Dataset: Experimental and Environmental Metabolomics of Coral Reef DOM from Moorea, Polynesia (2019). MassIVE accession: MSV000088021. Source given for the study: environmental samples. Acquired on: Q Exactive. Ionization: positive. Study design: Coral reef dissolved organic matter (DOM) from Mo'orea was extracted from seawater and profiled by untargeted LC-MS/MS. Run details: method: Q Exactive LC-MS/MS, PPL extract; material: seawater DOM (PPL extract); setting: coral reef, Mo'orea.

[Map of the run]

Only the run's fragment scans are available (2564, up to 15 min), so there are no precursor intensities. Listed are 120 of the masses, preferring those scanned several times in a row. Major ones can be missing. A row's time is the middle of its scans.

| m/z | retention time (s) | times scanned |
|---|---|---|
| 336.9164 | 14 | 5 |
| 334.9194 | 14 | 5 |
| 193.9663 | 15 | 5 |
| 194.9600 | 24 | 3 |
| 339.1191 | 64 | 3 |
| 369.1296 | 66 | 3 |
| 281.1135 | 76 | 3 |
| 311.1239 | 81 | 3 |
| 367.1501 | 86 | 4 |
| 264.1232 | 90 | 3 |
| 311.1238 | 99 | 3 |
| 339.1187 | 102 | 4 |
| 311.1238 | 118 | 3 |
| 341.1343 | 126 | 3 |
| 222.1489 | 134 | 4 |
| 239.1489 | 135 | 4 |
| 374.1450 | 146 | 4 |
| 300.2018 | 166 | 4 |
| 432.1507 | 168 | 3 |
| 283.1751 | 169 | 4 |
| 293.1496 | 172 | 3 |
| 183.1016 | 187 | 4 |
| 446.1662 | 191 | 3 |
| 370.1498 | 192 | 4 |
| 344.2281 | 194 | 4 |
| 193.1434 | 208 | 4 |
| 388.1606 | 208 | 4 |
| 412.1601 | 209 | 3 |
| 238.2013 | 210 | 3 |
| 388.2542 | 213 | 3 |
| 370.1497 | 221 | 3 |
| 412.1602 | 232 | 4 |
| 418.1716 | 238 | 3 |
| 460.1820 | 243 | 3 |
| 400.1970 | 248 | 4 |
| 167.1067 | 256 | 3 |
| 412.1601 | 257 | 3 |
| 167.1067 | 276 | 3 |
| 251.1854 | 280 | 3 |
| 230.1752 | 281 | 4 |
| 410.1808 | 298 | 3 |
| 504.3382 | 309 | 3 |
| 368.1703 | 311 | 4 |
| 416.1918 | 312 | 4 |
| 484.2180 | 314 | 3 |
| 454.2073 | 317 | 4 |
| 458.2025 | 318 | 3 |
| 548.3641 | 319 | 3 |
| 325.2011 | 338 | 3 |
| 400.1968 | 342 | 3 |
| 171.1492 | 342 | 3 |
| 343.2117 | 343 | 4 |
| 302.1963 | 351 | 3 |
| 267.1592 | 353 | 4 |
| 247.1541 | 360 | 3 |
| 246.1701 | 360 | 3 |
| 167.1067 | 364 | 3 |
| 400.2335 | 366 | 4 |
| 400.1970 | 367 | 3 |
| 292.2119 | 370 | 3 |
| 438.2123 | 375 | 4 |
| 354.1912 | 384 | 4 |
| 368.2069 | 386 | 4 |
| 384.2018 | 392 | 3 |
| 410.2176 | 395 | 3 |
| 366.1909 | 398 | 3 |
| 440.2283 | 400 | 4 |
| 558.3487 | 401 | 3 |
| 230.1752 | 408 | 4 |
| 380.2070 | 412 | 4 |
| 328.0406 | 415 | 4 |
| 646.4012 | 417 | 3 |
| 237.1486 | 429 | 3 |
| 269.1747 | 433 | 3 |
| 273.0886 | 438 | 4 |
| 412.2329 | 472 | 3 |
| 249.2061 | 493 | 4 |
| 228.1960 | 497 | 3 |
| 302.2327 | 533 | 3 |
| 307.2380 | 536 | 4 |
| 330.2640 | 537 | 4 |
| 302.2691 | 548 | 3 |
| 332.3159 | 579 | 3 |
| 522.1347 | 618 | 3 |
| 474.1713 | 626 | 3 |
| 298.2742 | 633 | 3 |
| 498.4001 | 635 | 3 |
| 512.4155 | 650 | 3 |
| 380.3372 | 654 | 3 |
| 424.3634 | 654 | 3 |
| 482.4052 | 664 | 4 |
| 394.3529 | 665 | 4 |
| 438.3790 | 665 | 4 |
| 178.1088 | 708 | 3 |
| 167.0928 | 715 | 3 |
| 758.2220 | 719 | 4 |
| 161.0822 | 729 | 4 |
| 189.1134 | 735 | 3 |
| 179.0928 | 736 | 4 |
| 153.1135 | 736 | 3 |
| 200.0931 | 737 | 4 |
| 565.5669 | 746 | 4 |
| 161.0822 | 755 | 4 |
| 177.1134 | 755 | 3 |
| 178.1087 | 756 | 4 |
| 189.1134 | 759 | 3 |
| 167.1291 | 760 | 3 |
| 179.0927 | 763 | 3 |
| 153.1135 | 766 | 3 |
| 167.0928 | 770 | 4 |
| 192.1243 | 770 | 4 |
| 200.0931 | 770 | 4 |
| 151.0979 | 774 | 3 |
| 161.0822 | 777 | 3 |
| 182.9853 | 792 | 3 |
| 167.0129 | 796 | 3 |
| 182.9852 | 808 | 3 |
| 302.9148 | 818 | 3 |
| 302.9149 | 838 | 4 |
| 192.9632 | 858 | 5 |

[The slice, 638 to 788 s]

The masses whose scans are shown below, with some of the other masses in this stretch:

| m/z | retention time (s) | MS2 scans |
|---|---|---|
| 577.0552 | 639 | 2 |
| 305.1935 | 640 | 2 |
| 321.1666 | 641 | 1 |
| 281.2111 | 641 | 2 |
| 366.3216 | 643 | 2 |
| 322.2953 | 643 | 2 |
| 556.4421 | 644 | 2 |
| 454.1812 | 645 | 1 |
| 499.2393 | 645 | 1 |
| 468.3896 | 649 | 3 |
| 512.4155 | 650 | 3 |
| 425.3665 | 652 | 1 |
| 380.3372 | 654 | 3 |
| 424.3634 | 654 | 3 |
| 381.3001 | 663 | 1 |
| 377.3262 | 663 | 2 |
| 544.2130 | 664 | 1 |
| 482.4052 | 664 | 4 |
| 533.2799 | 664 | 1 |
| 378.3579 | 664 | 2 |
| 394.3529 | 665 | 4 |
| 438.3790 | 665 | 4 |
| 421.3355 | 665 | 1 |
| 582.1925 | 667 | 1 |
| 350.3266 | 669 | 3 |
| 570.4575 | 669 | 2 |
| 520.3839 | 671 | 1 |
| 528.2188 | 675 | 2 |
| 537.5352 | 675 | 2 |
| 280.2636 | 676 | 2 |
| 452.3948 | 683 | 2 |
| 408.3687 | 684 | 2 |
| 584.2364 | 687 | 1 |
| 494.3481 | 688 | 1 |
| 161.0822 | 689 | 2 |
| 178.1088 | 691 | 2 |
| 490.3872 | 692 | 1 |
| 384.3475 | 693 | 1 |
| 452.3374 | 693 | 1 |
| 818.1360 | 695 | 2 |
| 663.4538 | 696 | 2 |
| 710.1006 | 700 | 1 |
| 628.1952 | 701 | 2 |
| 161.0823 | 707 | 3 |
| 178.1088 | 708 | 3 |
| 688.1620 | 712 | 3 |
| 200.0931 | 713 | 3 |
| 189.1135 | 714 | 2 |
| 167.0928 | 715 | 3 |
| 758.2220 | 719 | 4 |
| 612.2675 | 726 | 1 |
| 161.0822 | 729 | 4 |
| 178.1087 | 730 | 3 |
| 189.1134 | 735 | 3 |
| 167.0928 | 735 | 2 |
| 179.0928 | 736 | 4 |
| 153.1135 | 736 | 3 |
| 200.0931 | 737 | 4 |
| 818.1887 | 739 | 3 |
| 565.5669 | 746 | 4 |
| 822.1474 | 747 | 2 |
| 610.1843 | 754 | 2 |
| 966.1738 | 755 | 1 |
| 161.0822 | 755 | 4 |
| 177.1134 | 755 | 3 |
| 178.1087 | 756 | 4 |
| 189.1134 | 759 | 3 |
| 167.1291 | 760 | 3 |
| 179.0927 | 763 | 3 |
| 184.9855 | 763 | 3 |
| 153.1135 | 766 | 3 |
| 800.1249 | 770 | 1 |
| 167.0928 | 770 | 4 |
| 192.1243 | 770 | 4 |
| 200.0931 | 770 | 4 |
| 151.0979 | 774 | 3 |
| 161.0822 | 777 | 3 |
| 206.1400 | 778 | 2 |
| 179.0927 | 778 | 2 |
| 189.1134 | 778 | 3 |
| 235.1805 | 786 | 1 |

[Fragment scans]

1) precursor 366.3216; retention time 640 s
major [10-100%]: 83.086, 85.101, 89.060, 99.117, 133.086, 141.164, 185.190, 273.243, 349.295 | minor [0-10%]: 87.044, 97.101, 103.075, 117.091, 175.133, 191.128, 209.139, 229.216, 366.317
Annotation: C19H44NO5+; most likely C19H40O5 as [M+NH4]+. No structure assigned. Class: Organooxygen compounds.
Fragment ions:
- m/z 83.086 C6H11+
- m/z 85.101 C6H13+
- m/z 87.044 C4H7O2+
- m/z 97.101 C7H13+
- m/z 99.117 C7H15+
- m/z 103.075 C5H11O2+
- m/z 117.091 C6H13O2+
- m/z 141.164 C10H21+
- m/z 175.133 C9H19O3+
- m/z 185.190 C12H25O+
- m/z 191.128 C9H19O4+
- m/z 209.139 C9H21O5+
- m/z 273.243 C16H33O3+
- m/z 349.295 C19H41O5+ (NH3 lost)

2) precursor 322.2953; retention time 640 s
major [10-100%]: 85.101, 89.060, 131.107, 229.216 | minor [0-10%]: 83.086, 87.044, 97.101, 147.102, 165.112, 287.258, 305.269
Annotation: C17H40NO4+; most likely C17H36O4 as [M+NH4]+. No structure assigned.
Fragment ions:
- m/z 83.086 C6H11+
- m/z 85.101 C6H13+
- m/z 87.044 C4H7O2+
- m/z 131.107 C7H15O2+
- m/z 147.102 C7H15O3+
- m/z 229.216 C14H29O2+
- m/z 287.258 C17H35O3+ (H2O + NH3 lost)
- m/z 305.269 C17H37O4+ (NH3 lost)
Structure candidates for C17H36O4 [M+NH4]+, most likely first:
- 16% CCCCCCCCCCOCCOCCOCC(C)O (in silico)
- 84% other

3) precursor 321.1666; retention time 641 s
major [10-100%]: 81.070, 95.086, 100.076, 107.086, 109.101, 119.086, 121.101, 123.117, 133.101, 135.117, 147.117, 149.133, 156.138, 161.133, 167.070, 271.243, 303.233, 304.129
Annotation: Best ion formula, uncertain: C16H26NaO5+. This ion alone may not settle the call.
Fragment ions:
- m/z 81.070 C6H9+
- m/z 95.086 C7H11+
- m/z 107.086 C8H11+
- m/z 109.101 C8H13+
- m/z 119.086 C9H11+
- m/z 121.101 C9H13+
- m/z 123.117 C9H15+
- m/z 133.101 C10H13+
- m/z 135.117 C10H15+
- m/z 147.117 C11H15+
- m/z 149.133 C11H17+
- m/z 161.133 C12H17+
- m/z 167.070 C9H11O3+

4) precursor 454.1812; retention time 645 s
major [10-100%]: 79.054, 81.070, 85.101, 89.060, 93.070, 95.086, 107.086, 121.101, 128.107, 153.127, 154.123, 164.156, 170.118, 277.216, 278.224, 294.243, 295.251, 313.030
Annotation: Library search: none. Formula candidates: C22H33NO5PS+ 0.09. Low-mass fragments fit 170.118 C9H16NO2+, 154.123 C9H16NO+, 153.127 C10H17O+, 128.107 C7H14NO+, 121.101 C9H13+, 107.086 C8H11+, 95.086 C7H11+, 93.070 C7H9+, 89.060 C4H9O2+, 85.101 C6H13+, 81.070 C6H9+, 79.054 C6H7+.

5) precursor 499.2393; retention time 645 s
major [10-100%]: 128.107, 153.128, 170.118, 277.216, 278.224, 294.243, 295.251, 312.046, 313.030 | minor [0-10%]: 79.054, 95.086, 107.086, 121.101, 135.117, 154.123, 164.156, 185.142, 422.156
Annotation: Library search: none. No confident formula. Low-mass fragments fit 170.118 C9H16NO2+, 154.123 C9H16NO+, 153.128 C10H17O+, 135.117 C10H15+, 128.107 C7H14NO+, 121.101 C9H13+, 107.086 C8H11+, 95.086 C7H11+, 79.054 C6H7+.

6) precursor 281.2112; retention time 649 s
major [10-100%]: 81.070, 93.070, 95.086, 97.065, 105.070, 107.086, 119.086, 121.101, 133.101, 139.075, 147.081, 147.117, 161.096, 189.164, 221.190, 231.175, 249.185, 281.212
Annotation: Ion formula C17H29O3+; adduct and structure open.
Fragment ions:
- m/z 81.070 C6H9+
- m/z 93.070 C7H9+
- m/z 95.086 C7H11+
- m/z 97.065 C6H9O+
- m/z 105.070 C8H9+
- m/z 107.086 C8H11+
- m/z 119.086 C9H11+
- m/z 121.101 C9H13+
- m/z 133.101 C10H13+
- m/z 139.075 C8H11O2+
- m/z 147.081 C10H11O+
- m/z 147.117 C11H15+
- m/z 189.164 C14H21+ (C3H8O3 lost)
- m/z 221.190 C15H25O+ (C2H4O2 lost)
- m/z 231.175 C16H23O+
- m/z 249.185 C16H25O2+ (CH4O lost)
- m/z 281.212 C17H29O3+ precursor

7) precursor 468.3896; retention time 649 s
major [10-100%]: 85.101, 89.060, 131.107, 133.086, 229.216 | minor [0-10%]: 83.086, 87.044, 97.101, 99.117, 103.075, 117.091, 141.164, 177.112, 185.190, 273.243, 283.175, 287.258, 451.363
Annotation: C24H54NO7+; most likely C24H50O7 as [M+NH4]+. No structure assigned.
Fragment ions:
- m/z 83.086 C6H11+
- m/z 85.101 C6H13+
- m/z 87.044 C4H7O2+
- m/z 117.091 C6H13O2+
- m/z 131.107 C7H15O2+
- m/z 141.164 C10H21+
- m/z 185.190 C12H25O+
- m/z 229.216 C14H29O2+
- m/z 451.363 C24H51O7+ (NH3 lost)

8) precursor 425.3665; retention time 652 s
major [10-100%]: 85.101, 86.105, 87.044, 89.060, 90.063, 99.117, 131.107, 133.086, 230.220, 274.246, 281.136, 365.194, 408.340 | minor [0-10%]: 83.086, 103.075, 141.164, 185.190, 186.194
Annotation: Tentatively Laureth-5, CCCCCCCCCCCCOCCOCCOCCOCCOCCO or a related isomer (C22H46O6, [M+NH4]+). Class: Organooxygen compounds. What was isolated is the M+1 isotope of that ion.

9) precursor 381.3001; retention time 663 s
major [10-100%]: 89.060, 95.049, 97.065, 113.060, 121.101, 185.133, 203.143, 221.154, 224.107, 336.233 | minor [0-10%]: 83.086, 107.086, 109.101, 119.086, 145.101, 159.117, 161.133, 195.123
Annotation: Best ion formula, uncertain: C23H41O4+.
Fragment ions:
- m/z 83.086 C6H11+
- m/z 95.049 C6H7O+
- m/z 97.065 C6H9O+
- m/z 107.086 C8H11+
- m/z 109.101 C8H13+
- m/z 113.060 C6H9O2+
- m/z 119.086 C9H11+
- m/z 121.101 C9H13+
- m/z 145.101 C11H13+
- m/z 159.117 C12H15+
- m/z 161.133 C12H17+
- m/z 185.133 C14H17+
- m/z 203.143 C14H19O+
- m/z 221.154 C14H21O2+

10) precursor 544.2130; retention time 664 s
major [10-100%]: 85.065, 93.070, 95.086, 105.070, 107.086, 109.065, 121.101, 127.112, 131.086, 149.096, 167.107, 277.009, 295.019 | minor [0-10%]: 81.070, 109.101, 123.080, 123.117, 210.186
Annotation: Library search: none. No confident formula. Low-mass fragments fit 167.107 C10H15O2+, 149.096 C10H13O+, 131.086 C10H11+, 127.112 C8H15O+, 123.117 C9H15+, 123.080 C8H11O+, 121.101 C9H13+, 109.101 C8H13+, 109.065 C7H9O+, 107.086 C8H11+, 105.070 C8H9+, 95.086 C7H11+, 93.070 C7H9+, 85.065 C5H9O+, 81.070 C6H9+.

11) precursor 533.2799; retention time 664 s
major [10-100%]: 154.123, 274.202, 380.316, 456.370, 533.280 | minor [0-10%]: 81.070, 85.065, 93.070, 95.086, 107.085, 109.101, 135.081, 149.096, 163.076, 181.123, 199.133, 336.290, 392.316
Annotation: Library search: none. No confident formula. Low-mass fragments fit 154.123 C9H16NO+, 149.096 C10H13O+, 135.081 C9H11O+, 109.101 C8H13+, 107.085 C8H11+, 95.086 C7H11+, 93.070 C7H9+, 85.065 C5H9O+.

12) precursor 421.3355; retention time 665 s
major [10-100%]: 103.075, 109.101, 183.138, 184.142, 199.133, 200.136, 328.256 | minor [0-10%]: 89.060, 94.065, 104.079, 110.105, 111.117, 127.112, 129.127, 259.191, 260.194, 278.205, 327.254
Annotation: C22H46NO6+; most likely C22H42O6 as [M+NH4]+. No structure assigned. What was isolated is the M+1 isotope of that ion.

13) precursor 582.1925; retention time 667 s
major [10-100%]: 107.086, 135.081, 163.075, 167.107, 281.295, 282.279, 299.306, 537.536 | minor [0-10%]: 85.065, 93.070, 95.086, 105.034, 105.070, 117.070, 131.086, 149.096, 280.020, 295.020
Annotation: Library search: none. No confident formula. Low-mass fragments fit 167.107 C10H15O2+, 149.096 C10H13O+, 135.081 C9H11O+, 107.086 C8H11+, 85.065 C5H9O+.

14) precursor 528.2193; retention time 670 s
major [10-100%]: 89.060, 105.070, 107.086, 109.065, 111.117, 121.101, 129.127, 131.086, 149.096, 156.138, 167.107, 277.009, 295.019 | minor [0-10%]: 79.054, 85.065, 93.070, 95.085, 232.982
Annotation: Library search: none. Formula candidates: C23H34N3O11+ 0.38. Low-mass fragments fit 167.107 C10H15O2+, 156.138 C9H18NO+, 149.096 C10H13O+, 131.086 C10H11+, 129.127 C8H17O+, 121.101 C9H13+, 111.117 C8H15+, 109.065 C7H9O+, 107.086 C8H11+, 105.070 C8H9+, 95.085 C7H11+, 93.070 C7H9+, 89.060 C4H9O2+, 85.065 C5H9O+, 79.054 C6H7+.

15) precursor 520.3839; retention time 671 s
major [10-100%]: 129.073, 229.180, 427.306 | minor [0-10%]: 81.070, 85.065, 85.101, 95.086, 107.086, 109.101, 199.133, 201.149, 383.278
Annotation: C27H54NO8+; most likely C27H50O8 as [M+NH4]+. No structure assigned.
Fragment ions:
- m/z 85.101 C6H13+
- m/z 229.180 C13H25O3+
- m/z 427.306 C24H43O6+

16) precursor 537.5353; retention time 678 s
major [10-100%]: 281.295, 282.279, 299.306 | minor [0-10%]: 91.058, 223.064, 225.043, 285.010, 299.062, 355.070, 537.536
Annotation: [M+H]+ of C34H68N2O2; probably N-[2-(hexadecanoylamino)ethyl]hexadecanamide, CCCCCCCCCCCCCCCC(=O)NCCNC(=O)CCCCCCCCCCCCCCC or a near isomer.
Fragment ions:
- m/z 281.295 C18H37N2+
- m/z 282.279 C18H36NO+
- m/z 299.306 C18H39N2O+
- m/z 537.536 C34H69N2O2+ precursor

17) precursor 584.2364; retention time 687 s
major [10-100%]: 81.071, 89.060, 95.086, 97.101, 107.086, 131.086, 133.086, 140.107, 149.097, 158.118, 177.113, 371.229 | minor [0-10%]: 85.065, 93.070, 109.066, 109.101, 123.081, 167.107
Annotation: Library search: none. No confident formula. Low-mass fragments fit 158.118 C8H16NO2+, 140.107 C8H14NO+, 133.086 C6H13O3+, 131.086 C10H11+, 123.081 C8H11O+, 109.101 C8H13+, 107.086 C8H11+, 97.101 C7H13+, 95.086 C7H11+, 93.070 C7H9+, 89.060 C4H9O2+, 85.065 C5H9O+.

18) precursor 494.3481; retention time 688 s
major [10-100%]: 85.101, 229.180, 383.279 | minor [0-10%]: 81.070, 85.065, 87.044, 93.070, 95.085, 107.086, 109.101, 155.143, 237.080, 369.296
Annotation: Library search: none. Formula candidates: C28H48NO6+ 0.65. If C28H48NO6+: assigned ions: 383.279 C22H39O5+, 229.180 C13H25O3+, 109.101 C8H13+, 85.101 C6H13+.

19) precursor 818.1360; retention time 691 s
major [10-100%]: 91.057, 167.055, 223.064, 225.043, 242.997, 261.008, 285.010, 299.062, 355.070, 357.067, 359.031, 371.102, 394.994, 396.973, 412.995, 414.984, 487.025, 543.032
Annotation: Reads as siloxane background ion.

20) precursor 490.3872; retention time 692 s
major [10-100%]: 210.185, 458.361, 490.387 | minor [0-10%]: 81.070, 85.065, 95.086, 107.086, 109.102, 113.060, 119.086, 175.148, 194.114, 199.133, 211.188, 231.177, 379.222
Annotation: Best ion formula, uncertain: C28H53NNaO4+. This ion alone may not settle the call.
Fragment ions:
- m/z 81.070 C6H9+
- m/z 85.065 C5H9O+
- m/z 194.114 C9H17NNaO2+
- m/z 210.185 C13H24NO+
- m/z 458.361 C27H49NNaO3+ (CH4O lost)
- m/z 490.387 C28H53NNaO4+ precursor

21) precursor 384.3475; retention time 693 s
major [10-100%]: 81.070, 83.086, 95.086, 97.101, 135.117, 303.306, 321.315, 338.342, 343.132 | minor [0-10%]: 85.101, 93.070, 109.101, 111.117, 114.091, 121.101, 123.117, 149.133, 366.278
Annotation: C23H46NO3+; most likely C23H45NO3 as [M+H]+. No structure assigned.
Fragment ions:
- m/z 81.070 C6H9+
- m/z 83.086 C6H11+
- m/z 85.101 C6H13+
- m/z 93.070 C7H9+
- m/z 95.086 C7H11+
- m/z 97.101 C7H13+
- m/z 109.101 C8H13+
- m/z 111.117 C8H15+
- m/z 114.091 C6H12NO+
- m/z 121.101 C9H13+
- m/z 123.117 C9H15+
- m/z 135.117 C10H15+
- m/z 149.133 C11H17+
- m/z 303.306 C22H39+
- m/z 321.315 C22H41O+ (CH5NO2 lost)
- m/z 338.342 C22H44NO+ (CH2O2 lost)
Structure candidates for C23H45NO3 [M+H]+, most likely first:
- 14% 23-amino-23-oxotricosanoic acid, NC(=O)CCCCCCCCCCCCCCCCCCCCCC(=O)O
- 86% other

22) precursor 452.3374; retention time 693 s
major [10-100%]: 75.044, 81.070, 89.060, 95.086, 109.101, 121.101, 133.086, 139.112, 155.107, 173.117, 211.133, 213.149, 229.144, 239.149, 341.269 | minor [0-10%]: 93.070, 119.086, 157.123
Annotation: Best ion formula, uncertain: C26H46NO5+. This ion alone may not settle the call.
Fragment ions:
- m/z 75.044 C3H7O2+
- m/z 81.070 C6H9+
- m/z 93.070 C7H9+
- m/z 95.086 C7H11+
- m/z 109.101 C8H13+
- m/z 119.086 C9H11+
- m/z 121.101 C9H13+
- m/z 139.112 C9H15O+
- m/z 155.107 C9H15O2+
- m/z 157.123 C9H17O2+
- m/z 173.117 C9H17O3+
- m/z 211.133 C12H19O3+
- m/z 213.149 C12H21O3+
- m/z 229.144 C12H21O4+
- m/z 341.269 C20H37O4+

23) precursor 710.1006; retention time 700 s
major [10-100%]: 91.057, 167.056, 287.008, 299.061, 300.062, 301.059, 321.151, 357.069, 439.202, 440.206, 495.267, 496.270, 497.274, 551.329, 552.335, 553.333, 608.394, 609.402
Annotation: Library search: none. No confident formula.

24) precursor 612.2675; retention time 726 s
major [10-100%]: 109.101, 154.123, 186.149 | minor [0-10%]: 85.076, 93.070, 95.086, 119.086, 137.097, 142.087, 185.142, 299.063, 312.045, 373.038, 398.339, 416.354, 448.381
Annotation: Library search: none. No confident formula. Low-mass fragments fit 154.123 C9H16NO+, 109.101 C8H13+.

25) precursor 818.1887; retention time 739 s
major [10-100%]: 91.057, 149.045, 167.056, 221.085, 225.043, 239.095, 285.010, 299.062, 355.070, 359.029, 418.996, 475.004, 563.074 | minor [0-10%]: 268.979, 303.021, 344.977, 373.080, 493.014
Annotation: Reads as siloxane background ion.

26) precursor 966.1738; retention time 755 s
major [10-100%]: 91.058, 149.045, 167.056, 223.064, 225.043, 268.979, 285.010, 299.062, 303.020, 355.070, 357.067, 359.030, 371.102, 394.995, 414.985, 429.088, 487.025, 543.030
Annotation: Reads as siloxane background ion.

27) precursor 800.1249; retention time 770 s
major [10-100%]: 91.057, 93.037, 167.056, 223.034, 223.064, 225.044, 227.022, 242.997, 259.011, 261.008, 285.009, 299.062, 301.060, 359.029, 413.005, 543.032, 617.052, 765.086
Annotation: Reads as siloxane background ion.

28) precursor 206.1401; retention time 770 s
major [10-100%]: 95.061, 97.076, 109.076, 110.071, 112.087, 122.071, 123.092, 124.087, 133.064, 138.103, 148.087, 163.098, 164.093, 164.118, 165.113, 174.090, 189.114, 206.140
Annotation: Ion formula C10H16N5+; adduct and structure open. This scan alone may not settle the call.
Fragment ions:
- m/z 95.061 C5H7N2+
- m/z 97.076 C5H9N2+
- m/z 109.076 C6H9N2+ (C4H7N3 lost)
- m/z 110.071 C5H8N3+ (C5H8N2 lost)
- m/z 112.087 C5H10N3+ (C5H6N2 lost)
- m/z 122.071 C6H8N3+ (C4H8N2 lost)
- m/z 123.092 C7H11N2+ (C3H5N3 lost)
- m/z 124.087 C6H10N3+ (C4H6N2 lost)
- m/z 133.064 C7H7N3+•
- m/z 138.103 C7H12N3+ (C3H4N2 lost)
- m/z 148.087 C8H10N3+ (C2H6N2 lost)
- m/z 163.098 C8H11N4+ (C2H5N lost)
- m/z 164.093 C7H10N5+ (C3H6 lost)
- m/z 164.118 C9H14N3+ (CH2N2 lost)
- m/z 165.113 C8H13N4+ (C2H3N lost)
- m/z 174.090 C9H10N4+•
- m/z 189.114 C10H13N4+ (NH3 lost)
- m/z 206.140 C10H16N5+ precursor

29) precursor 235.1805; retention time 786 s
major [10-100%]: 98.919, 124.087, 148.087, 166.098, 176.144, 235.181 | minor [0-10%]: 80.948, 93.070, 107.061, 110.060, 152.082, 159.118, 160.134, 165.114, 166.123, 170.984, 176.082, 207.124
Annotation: Best ion formula, uncertain: C14H23N2O+.
Fragment ions:
- m/z 93.070 C7H9+
- m/z 107.061 C6H7N2+
- m/z 110.060 C6H8NO+
- m/z 159.118 C12H15+ (C2H8N2O lost)
- m/z 166.123 C10H16NO+ (C4H7N lost)
- m/z 176.144 C12H18N+ (C2H5NO lost)
- m/z 235.181 C14H23N2O+ precursor

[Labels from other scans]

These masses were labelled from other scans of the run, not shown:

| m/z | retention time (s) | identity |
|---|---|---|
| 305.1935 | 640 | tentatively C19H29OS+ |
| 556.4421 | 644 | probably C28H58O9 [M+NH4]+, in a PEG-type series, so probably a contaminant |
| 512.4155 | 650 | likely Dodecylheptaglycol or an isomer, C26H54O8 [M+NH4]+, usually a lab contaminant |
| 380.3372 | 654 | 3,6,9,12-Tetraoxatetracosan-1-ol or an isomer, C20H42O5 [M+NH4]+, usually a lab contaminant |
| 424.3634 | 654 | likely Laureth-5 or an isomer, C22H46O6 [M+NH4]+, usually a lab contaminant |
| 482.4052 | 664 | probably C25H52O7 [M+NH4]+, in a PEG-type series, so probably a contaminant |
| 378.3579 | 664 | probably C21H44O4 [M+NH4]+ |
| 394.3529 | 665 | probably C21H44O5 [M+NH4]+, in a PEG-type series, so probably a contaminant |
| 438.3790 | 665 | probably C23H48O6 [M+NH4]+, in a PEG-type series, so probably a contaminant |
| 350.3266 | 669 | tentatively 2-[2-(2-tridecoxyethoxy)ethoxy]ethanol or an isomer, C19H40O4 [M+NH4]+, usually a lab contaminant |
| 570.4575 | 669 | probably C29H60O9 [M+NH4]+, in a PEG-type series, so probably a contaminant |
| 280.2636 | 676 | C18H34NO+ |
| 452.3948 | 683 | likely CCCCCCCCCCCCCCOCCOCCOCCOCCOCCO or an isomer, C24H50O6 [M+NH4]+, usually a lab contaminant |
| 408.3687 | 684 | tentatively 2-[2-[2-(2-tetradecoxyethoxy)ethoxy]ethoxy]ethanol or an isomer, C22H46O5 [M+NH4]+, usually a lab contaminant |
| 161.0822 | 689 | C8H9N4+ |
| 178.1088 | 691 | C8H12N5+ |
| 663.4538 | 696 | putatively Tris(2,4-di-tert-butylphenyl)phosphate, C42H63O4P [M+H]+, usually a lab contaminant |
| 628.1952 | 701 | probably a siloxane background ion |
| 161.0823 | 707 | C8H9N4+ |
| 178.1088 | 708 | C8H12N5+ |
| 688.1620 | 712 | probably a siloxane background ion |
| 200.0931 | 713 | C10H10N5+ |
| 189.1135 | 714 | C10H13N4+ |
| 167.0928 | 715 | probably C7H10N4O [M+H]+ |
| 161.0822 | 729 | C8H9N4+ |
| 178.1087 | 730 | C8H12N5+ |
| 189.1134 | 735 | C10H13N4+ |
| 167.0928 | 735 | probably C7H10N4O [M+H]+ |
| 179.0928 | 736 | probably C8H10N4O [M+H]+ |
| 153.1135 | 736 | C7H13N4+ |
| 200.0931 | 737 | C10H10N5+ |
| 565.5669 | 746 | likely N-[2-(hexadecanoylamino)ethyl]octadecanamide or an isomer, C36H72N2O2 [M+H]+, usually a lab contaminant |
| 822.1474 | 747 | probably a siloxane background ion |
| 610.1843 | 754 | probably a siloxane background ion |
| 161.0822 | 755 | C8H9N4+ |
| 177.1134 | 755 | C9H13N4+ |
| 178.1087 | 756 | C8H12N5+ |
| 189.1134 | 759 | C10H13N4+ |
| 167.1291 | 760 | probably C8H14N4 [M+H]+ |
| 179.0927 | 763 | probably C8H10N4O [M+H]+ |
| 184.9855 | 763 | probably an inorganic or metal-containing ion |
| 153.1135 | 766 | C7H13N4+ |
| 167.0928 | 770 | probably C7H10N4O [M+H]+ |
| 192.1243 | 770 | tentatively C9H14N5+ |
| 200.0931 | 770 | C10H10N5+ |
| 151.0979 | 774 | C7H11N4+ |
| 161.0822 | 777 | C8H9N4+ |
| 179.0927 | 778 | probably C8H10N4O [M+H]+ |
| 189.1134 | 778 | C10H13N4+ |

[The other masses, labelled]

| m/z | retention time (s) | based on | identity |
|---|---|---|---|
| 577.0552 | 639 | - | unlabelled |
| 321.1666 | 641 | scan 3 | tentatively C16H26NaO5+ |
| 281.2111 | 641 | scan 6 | C17H29O3+ |
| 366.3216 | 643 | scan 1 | probably C19H40O5 [M+NH4]+, in a PEG-type series, so probably a contaminant |
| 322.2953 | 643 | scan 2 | probably C17H36O4 [M+NH4]+, in a PEG-type series, so probably a contaminant |
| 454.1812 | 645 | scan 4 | unlabelled |
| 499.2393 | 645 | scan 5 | unlabelled |
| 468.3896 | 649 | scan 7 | probably C24H50O7 [M+NH4]+, in a PEG-type series, so probably a contaminant |
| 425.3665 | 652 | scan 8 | perhaps an isotope peak of C22H50NO6+ |
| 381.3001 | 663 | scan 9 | tentatively C23H41O4+ |
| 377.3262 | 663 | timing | probably [M+H]+ of the molecule that gives 394.3529 (C21H44O5), in a PEG-type series, so probably a contaminant |
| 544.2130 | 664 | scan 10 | unlabelled |
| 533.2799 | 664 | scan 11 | unlabelled |
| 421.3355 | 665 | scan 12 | perhaps an isotope peak of C22H46NO6+ |
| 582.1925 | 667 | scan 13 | unlabelled |
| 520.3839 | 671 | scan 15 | probably C27H50O8 [M+NH4]+ |
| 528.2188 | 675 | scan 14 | unlabelled |
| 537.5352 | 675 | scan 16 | likely N-[2-(hexadecanoylamino)ethyl]hexadecanamide or an isomer, C34H68N2O2 [M+H]+, usually a lab contaminant |
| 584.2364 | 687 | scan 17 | unlabelled |
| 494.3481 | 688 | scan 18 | unlabelled |
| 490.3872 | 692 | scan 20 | tentatively C28H53NNaO4+ |
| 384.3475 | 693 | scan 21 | probably C23H45NO3 [M+H]+ |
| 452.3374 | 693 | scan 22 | tentatively C26H46NO5+ |
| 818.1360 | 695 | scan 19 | probably a siloxane background ion |
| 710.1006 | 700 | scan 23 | unlabelled |
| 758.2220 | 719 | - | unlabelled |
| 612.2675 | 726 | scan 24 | unlabelled |
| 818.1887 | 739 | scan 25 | probably a siloxane background ion |
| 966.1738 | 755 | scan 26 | probably a siloxane background ion |
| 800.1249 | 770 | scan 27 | probably a siloxane background ion |
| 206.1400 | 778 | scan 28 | probably C10H16N5+ |
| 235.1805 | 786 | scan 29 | tentatively C14H23N2O+ |

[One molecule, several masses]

- At 665 s, 2 masses probably come from one molecule, C21H44O5, in a PEG-type series, so probably a contaminant: 394.3529 [M+NH4]+ and 377.3262 [M+H]+.